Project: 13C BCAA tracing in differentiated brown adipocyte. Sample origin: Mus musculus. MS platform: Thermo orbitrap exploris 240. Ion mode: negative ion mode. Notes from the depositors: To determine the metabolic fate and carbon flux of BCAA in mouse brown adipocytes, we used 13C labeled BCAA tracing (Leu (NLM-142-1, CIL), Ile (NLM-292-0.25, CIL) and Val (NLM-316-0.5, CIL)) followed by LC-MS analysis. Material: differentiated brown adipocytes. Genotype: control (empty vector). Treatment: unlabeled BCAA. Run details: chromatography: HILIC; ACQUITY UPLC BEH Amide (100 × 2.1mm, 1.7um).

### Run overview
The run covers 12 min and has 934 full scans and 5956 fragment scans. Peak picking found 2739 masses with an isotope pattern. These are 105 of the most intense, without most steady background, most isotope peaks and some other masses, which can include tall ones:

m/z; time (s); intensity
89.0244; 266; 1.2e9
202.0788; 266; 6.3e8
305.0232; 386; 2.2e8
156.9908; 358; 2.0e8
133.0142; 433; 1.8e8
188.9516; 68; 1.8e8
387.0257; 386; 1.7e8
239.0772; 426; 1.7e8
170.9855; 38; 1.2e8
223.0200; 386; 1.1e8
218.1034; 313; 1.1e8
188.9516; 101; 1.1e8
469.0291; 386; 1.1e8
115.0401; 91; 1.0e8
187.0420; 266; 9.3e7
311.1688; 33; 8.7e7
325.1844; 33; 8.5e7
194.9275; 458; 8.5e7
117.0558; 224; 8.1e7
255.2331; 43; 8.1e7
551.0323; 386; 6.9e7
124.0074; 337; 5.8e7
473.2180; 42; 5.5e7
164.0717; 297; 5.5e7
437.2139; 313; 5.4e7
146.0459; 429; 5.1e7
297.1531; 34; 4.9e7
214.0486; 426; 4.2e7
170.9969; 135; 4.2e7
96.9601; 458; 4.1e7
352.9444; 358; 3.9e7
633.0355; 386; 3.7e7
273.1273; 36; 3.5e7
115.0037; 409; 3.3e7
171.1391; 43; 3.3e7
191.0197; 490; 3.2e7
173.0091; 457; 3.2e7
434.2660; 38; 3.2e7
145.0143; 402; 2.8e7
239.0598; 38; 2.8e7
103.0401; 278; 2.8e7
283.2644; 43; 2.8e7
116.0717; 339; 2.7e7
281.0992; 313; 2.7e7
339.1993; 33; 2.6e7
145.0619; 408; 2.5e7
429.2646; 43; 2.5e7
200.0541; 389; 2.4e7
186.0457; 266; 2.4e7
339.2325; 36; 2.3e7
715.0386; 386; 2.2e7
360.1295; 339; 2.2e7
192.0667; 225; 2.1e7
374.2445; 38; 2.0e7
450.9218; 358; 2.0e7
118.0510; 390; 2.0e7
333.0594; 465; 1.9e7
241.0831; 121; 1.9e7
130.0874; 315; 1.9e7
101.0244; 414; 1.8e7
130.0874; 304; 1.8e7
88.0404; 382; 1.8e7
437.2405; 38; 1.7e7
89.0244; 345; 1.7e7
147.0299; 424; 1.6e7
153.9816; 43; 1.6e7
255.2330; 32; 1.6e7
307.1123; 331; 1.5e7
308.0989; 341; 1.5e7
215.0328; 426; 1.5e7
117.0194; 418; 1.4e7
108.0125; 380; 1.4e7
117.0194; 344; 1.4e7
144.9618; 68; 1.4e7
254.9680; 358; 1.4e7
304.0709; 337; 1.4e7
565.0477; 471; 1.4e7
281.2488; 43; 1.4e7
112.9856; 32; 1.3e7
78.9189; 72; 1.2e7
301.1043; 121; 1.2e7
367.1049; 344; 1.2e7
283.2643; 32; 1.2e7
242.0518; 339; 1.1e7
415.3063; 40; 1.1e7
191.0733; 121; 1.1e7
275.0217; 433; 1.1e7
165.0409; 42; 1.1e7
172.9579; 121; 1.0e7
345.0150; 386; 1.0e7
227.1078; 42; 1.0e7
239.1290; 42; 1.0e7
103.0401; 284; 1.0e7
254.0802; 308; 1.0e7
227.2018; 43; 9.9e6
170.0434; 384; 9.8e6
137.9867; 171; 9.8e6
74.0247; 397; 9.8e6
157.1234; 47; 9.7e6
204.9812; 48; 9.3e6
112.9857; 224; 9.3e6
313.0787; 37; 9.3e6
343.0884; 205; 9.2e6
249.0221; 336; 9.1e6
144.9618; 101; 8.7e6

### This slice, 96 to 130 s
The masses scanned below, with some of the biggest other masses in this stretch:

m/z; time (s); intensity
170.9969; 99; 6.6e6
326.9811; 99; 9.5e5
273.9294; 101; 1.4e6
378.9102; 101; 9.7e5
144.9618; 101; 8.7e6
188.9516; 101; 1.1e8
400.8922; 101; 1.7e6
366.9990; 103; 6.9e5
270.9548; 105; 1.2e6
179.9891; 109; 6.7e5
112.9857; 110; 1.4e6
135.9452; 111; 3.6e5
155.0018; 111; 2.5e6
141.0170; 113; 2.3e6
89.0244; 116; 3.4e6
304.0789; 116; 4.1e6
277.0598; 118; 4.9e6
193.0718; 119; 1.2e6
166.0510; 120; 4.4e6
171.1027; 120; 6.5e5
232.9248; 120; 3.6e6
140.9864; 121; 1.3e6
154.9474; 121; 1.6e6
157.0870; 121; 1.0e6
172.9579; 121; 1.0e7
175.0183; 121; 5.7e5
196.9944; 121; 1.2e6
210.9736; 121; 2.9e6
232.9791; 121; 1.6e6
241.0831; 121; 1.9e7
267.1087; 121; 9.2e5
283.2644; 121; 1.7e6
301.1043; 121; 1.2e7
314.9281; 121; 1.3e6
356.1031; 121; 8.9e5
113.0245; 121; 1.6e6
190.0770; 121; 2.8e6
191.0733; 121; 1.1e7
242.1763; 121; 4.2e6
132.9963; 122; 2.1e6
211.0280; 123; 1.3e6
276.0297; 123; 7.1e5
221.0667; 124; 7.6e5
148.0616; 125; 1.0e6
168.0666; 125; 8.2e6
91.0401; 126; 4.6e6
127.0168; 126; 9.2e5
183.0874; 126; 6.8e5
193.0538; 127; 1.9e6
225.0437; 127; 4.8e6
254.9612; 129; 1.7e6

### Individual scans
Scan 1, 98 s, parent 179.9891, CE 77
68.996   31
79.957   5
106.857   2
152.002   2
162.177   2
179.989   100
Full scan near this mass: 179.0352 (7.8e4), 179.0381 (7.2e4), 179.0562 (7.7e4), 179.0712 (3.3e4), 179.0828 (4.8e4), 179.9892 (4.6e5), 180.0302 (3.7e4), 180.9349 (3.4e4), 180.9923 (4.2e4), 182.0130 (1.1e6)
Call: [M-H]- of C3HF6NO; best candidate, uncertain: N-(1,1,1,3,3,3-hexafluoropropan-2-ylidene)hydroxylamine, ON=C(C(F)(F)F)C(F)(F)F. This scan alone may not settle the call. (p = 0.68).
Ranked candidates for C3HF6NO [M-H]-:
- N-(1,1,1,3,3,3-hexafluoropropan-2-ylidene)hydroxylamine, ON=C(C(F)(F)F)C(F)(F)F 0.68
- something else 0.32
Fragment ions:
- 179.989 precursor
- 68.996 CF3- (C2F3NO lost)

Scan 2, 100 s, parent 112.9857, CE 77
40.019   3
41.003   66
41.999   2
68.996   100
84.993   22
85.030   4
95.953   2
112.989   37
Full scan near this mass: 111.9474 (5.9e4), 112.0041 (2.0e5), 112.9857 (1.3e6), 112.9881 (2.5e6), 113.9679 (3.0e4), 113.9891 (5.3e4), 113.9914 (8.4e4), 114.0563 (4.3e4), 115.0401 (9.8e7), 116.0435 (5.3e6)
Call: [M-H]- of C2HF3O2, probably Trifluoroacetic acid, O=C(O)C(F)(F)F. (p = 0.81).
Ranked candidates for C2HF3O2 [M-H]-:
- Trifluoroacetic acid, O=C(O)C(F)(F)F 0.81
- something else 0.19
Fragment ions:
- 68.996 CF3- (CO2 lost)

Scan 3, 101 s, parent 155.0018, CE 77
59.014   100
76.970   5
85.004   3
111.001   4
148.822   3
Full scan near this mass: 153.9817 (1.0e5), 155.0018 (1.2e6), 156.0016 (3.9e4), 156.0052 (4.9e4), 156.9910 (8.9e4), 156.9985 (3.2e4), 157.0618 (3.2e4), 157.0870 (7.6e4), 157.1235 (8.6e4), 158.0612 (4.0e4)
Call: Best ion formula, uncertain: C3H7O5S-. This scan alone may not settle the call. (p = 0.87).
Fragment ions:
- 76.970 CHO2S- (C2H6O3 lost)
- 59.014 C2H3O2- (CH4O3S lost)

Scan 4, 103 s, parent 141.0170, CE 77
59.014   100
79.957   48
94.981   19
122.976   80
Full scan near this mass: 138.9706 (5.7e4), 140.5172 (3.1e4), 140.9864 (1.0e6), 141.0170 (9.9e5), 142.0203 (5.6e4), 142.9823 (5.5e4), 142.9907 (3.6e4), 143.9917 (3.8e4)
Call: Reads as inorganic or metal-containing ion. (p = 0.80) The spectrum may be mixed.

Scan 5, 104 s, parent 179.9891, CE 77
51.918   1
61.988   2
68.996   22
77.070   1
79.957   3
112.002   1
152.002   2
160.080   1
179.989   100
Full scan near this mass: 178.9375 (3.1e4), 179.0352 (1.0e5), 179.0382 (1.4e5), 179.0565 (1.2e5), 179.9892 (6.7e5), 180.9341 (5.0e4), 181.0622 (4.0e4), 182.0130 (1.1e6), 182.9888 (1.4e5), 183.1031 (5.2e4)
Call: [M-H]- of C3HF6NO; best candidate, uncertain: N-(1,1,1,3,3,3-hexafluoropropan-2-ylidene)hydroxylamine, ON=C(C(F)(F)F)C(F)(F)F. This scan alone may not settle the call. (p = 0.68).
Ranked candidates for C3HF6NO [M-H]-:
- N-(1,1,1,3,3,3-hexafluoropropan-2-ylidene)hydroxylamine, ON=C(C(F)(F)F)C(F)(F)F 0.68
- something else 0.32
Fragment ions:
- 179.989 precursor
- 68.996 CF3- (C2F3NO lost)

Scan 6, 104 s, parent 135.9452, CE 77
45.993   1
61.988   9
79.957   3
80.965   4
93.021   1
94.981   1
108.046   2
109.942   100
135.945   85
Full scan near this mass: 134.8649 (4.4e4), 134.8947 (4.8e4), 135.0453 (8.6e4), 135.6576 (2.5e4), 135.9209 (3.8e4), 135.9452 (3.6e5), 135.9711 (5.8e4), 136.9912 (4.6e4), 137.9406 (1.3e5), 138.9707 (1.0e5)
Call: Reads as inorganic or metal-containing ion. (p = 0.80)

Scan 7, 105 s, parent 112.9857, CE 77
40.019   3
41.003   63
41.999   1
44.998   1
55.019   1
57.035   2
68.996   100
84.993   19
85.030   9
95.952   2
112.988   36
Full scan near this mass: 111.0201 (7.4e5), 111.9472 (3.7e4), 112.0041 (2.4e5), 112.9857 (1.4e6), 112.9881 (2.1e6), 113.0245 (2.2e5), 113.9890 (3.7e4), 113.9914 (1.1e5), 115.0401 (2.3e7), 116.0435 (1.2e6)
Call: [M-H]- of C2HF3O2, probably Trifluoroacetic acid, O=C(O)C(F)(F)F. (p = 0.81).
Ranked candidates for C2HF3O2 [M-H]-:
- Trifluoroacetic acid, O=C(O)C(F)(F)F 0.81
- something else 0.19
Fragment ions:
- 68.996 CF3- (CO2 lost)

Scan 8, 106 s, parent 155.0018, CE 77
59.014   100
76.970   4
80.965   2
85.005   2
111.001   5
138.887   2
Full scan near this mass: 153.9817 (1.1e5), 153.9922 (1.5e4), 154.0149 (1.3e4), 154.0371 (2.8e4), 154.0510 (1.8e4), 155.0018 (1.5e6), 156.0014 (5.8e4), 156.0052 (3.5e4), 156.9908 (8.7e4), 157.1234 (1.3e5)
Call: Best ion formula, uncertain: C3H7O5S-. This scan alone may not settle the call. (p = 0.87).
Fragment ions:
- 59.014 C2H3O2- (CH4O3S lost)

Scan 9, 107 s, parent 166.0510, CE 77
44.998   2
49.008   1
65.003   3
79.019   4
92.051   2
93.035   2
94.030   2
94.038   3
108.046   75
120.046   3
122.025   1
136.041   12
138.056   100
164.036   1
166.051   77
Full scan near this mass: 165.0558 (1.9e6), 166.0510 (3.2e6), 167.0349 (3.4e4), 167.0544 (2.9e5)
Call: Putatively Pyridoxal (C8H9NO3, [M-H]-): Cc1ncc(CO)c(C=O)c1O.
Fragment ions:
- 166.051 precursor
- 138.056 C7H8NO2- (CO lost)
- 136.041 C7H6NO2- (CH2O lost)
- 122.025 C6H4NO2- (C2H4O lost)
- 120.046 C7H6NO- (CH2O2 lost)
- 108.046 C6H6NO- (C2H2O2 lost)
- 94.030 C5H4NO- (C3H4O2 lost)
- 92.051 C6H6N- (C2H2O3 lost)
- 79.019 C5H3O- (C3H5NO2 lost)
- 65.003 C4HO- (C4H7NO2 lost)

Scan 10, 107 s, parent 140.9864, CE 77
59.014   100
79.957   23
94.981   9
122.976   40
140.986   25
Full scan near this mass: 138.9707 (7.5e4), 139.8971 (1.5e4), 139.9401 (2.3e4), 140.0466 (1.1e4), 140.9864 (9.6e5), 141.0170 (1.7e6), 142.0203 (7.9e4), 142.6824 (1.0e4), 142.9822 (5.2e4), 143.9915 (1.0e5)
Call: Ion formula C2H5O5S-; adduct and structure open. (p = 1.00). Class: Organic sulfonic acids and derivatives.
Fragment ions:
- 140.986 precursor
- 122.976 C2H3O4S- (H2O lost)
- 94.981 CH3O3S- (CH2O2 lost)
- 59.014 C2H3O2- (H2O3S lost)

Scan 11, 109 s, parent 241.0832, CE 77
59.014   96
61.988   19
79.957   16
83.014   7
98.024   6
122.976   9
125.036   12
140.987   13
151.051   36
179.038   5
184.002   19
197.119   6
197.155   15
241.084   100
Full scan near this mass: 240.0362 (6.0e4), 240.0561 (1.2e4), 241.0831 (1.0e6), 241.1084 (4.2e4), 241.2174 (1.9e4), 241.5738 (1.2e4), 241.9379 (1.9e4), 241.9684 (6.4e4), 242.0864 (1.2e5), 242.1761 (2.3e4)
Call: Ion formula C10H13N2O5-; adduct and structure open. (p = 1.00). Class: Pyrimidine nucleosides.
Fragment ions:
- 241.084 precursor
- 151.051 C7H7N2O2- (C3H6O3 lost)
- 125.036 C5H5N2O2- (C5H8O3 lost)
- 98.024 C4H4NO2- (C6H9NO3 lost)
- 83.014 C4H3O2- (C6H10N2O3 lost)
- 59.014 C2H3O2- (C8H10N2O3 lost)

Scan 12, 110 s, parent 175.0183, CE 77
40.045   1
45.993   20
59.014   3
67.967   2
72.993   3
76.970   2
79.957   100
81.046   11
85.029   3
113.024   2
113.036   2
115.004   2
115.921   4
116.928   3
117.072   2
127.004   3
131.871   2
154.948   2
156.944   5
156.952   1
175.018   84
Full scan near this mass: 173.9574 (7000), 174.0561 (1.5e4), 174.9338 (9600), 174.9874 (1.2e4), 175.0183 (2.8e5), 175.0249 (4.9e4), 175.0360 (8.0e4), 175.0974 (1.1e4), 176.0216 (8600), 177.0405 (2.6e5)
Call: Likely formula C5H8N2O3S ([M-H]-, ion C5H7N2O3S-). (p = 0.98).
Ranked candidates for C5H8N2O3S [M-H]-:
- Cc1nccn1CS(=O)(=O)O (in silico) 0.14
- Cn1ccnc1CS(=O)(=O)O (in silico) 0.03
- something else 0.83
Fragment ions:
- 175.018 precursor
- 81.046 C4H5N2- (CH2O3S lost)

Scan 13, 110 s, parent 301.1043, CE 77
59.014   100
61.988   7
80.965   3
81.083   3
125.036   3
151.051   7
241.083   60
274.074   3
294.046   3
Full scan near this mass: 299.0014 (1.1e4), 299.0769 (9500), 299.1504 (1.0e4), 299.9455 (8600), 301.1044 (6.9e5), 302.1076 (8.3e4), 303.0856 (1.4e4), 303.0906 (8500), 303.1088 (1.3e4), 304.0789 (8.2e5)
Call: Ion formula C12H17N2O7-; adduct and structure open. (p = 1.00). Class: Pyrimidine nucleosides.
Fragment ions:
- 241.083 C10H13N2O5- (C2H4O2 lost)
- 151.051 C7H7N2O2- (C5H10O5 lost)
- 59.014 C2H3O2-

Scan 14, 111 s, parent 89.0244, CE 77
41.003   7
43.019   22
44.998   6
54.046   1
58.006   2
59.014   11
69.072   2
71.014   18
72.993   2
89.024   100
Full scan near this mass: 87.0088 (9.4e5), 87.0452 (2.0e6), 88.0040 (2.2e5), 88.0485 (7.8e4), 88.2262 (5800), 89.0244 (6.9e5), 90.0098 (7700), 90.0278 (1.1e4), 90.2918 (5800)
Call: Ion formula C3H5O3-; adduct and structure open. Possibly formed in the source. (p = 1.00).
Fragment ions:
- 89.024 precursor
- 72.993 C2HO3- (CH4 lost)
- 71.014 C3H3O2- (H2O lost)
- 59.014 C2H3O2- (CH2O lost)
- 44.998 CHO2- (C2H4O lost)
- 43.019 C2H3O- (CH2O2 lost)
- 41.003 C2HO- (CH4O2 lost)

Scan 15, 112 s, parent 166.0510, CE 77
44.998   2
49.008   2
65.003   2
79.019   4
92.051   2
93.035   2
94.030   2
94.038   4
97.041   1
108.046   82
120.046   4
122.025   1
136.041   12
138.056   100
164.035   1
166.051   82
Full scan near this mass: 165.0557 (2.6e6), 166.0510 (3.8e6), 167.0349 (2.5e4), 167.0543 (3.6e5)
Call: Neutral formula C8H9NO3 ([M-H]-); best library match Pyridoxal, SMILES c1(CO)cnc(C)c(O)c1C=O.
Fragment ions:
- 166.051 precursor
- 138.056 C7H8NO2- (CO lost)
- 136.041 C7H6NO2- (CH2O lost)
- 122.025 C6H4NO2- (C2H4O lost)
- 120.046 C7H6NO- (CH2O2 lost)
- 108.046 C6H6NO- (C2H2O2 lost)
- 94.030 C5H4NO- (C3H4O2 lost)
- 92.051 C6H6N- (C2H2O3 lost)
- 79.019 C5H3O- (C3H5NO2 lost)
- 65.003 C4HO- (C4H7NO2 lost)

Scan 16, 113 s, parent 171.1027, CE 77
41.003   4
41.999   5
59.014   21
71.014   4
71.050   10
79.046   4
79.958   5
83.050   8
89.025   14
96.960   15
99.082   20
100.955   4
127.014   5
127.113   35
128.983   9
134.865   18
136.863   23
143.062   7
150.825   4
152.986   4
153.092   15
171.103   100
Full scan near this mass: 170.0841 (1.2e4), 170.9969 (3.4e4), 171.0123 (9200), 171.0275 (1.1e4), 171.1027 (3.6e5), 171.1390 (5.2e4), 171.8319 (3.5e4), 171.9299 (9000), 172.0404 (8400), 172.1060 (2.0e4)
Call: Likely formula C9H16O3 ([M-H]-, ion C9H15O3-). (p = 0.93).
Fragment ions:
- 171.103 precursor
- 153.092 C9H13O2- (H2O lost)
- 127.113 C8H15O- (CO2 lost)
- 99.082 C6H11O- (C3H4O2 lost)
- 89.025 C3H5O3- (C6H10 lost)
- 83.050 C5H7O- (C4H8O2 lost)
- 71.050 C4H7O- (C5H8O2 lost)
- 71.014 C3H3O2- (C6H12O lost)
- 59.014 C2H3O2- (C7H12O lost)
- 41.003 C2HO- (C7H14O2 lost)

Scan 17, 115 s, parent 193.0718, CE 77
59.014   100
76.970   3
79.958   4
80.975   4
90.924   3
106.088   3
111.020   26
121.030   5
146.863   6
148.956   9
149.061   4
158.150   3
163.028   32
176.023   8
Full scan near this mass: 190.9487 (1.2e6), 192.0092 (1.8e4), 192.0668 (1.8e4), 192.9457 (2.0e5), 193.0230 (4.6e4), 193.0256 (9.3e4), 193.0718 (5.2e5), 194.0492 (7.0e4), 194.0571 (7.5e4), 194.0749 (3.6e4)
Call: Ion formula C7H13O6-; adduct and structure open. (p = 0.99).
Fragment ions:
- 121.030 C7H5O2-
- 59.014 C2H3O2- (C5H10O4 lost)

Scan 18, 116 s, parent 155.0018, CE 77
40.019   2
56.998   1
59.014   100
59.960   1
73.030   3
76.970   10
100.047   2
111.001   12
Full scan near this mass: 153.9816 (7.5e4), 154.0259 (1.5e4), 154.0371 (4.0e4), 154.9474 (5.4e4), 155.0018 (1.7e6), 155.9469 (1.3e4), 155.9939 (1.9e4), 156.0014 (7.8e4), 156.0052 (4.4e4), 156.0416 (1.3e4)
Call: Best ion formula, uncertain: C3H7O5S-. This ion alone may not settle the call. (p = 0.65).
Fragment ions:
- 76.970 CHO2S- (C2H6O3 lost)
- 59.014 C2H3O2- (CH4O3S lost)

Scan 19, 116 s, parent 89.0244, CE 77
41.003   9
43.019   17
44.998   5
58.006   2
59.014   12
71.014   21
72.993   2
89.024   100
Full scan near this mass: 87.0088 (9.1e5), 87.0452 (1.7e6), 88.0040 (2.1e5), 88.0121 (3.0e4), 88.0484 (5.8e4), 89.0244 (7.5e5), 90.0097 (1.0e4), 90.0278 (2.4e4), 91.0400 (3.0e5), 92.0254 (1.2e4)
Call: Ion formula C3H5O3-; adduct and structure open. Possibly formed in the source. (p = 1.00).
Fragment ions:
- 89.024 precursor
- 72.993 C2HO3- (CH4 lost)
- 71.014 C3H3O2- (H2O lost)
- 59.014 C2H3O2- (CH2O lost)
- 44.998 CHO2- (C2H4O lost)
- 43.019 C2H3O- (CH2O2 lost)
- 41.003 C2HO- (CH4O2 lost)

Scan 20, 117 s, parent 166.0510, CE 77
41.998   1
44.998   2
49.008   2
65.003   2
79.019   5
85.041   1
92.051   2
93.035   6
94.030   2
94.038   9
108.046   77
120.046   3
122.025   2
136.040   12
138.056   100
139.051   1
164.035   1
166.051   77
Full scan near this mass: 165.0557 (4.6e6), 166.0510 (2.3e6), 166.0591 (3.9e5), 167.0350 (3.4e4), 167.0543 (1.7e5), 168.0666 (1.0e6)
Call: Putatively Pyridoxal (C8H9NO3, [M-H]-): Cc1ncc(CO)c(C=O)c1O.
Fragment ions:
- 166.051 precursor
- 138.056 C7H8NO2- (CO lost)
- 136.040 C7H6NO2- (CH2O lost)
- 122.025 C6H4NO2- (C2H4O lost)
- 120.046 C7H6NO- (CH2O2 lost)
- 108.046 C6H6NO- (C2H2O2 lost)
- 94.030 C5H4NO- (C3H4O2 lost)
- 92.051 C6H6N- (C2H2O3 lost)
- 79.019 C5H3O- (C3H5NO2 lost)
- 65.003 C4HO- (C4H7NO2 lost)

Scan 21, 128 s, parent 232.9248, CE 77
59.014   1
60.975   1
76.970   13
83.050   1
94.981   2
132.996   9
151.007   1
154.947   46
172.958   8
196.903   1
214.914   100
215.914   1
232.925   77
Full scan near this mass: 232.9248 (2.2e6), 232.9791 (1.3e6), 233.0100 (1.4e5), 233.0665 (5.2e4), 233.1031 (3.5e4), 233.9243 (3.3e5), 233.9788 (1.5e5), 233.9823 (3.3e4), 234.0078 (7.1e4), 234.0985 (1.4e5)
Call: Reads as inorganic or metal-containing ion. (p = 0.80)

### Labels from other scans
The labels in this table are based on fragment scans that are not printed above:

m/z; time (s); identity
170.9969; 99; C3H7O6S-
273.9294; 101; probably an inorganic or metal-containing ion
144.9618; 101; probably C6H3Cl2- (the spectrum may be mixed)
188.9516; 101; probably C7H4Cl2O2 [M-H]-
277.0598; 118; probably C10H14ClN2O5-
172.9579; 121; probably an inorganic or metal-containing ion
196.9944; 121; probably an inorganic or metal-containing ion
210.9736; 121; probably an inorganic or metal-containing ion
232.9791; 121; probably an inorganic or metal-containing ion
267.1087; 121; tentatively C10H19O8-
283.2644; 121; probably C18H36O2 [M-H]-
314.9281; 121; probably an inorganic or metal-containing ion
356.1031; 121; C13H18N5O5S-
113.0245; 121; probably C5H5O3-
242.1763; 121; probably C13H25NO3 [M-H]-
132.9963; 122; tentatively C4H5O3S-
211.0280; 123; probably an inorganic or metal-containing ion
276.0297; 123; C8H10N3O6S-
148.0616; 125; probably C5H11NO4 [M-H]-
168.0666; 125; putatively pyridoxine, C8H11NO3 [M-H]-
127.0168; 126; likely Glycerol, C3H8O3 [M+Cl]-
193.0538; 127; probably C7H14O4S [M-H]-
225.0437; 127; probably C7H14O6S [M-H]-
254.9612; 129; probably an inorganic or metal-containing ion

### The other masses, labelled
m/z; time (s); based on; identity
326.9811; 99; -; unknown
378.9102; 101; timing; probably [2M-H]- of the molecule that gives 188.9516 (C7H4Cl2O2)
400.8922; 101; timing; probably [2M+Na-2H]- of the molecule that gives 188.9516 (C7H4Cl2O2)
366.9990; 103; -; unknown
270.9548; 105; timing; probably [M-H+CH3COONa]- of the molecule that gives 188.9516 (C7H4Cl2O2)
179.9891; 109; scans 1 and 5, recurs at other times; tentatively N-(1,1,1,3,3,3-hexafluoropropan-2-ylidene)hydroxylamine, C3HF6NO [M-H]- (perhaps background, or a peak's tail)
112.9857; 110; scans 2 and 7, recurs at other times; likely Trifluoroacetic acid, C2HF3O2 [M-H]-, usually a lab contaminant (perhaps background, or a peak's tail)
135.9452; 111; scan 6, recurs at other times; probably an inorganic or metal-containing ion (perhaps background, or a peak's tail)
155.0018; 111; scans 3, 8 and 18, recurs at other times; tentatively C3H7O5S- (perhaps background, or a peak's tail)
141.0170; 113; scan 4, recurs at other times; probably an inorganic or metal-containing ion (perhaps background, or a peak's tail)
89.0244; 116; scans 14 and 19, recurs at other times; C3H5O3- (perhaps background, or a peak's tail)
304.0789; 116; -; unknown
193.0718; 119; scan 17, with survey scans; probably an isotope peak of 191.0733, and not the ion that its scan alone suggests
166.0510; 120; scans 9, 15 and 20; putatively Pyridoxal, C8H9NO3 [M-H]-
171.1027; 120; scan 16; probably C9H16O3 [M-H]-
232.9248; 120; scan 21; probably an inorganic or metal-containing ion
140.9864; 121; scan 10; C2H5O5S-
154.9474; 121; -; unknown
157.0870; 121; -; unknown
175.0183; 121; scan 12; probably C5H8N2O3S [M-H]-
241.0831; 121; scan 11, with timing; C10H13N2O5-, probably an in-source fragment of the molecule that gives 301.1043 (C12H17N2O7-)
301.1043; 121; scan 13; C12H17N2O7-
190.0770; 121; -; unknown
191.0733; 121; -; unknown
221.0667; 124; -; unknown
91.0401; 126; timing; probably [M-H]- of the molecule that gives 127.0168 (likely Glycerol)
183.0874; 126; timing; probably [2M-H]- of the molecule that gives 127.0168 (likely Glycerol)

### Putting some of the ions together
- At 101 s, 4 masses probably come from one molecule, C7H4Cl2O2: 188.9516 [M-H]-, 270.9548 [M-H+CH3COONa]-, 378.9102 [2M-H]- and 400.8922 [2M+Na-2H]-.
- At 126 s, 3 masses probably come from one molecule, likely Glycerol (C3H8O3): 127.0168 [M+Cl]-, 91.0401 [M-H]- and 183.0874 [2M-H]-.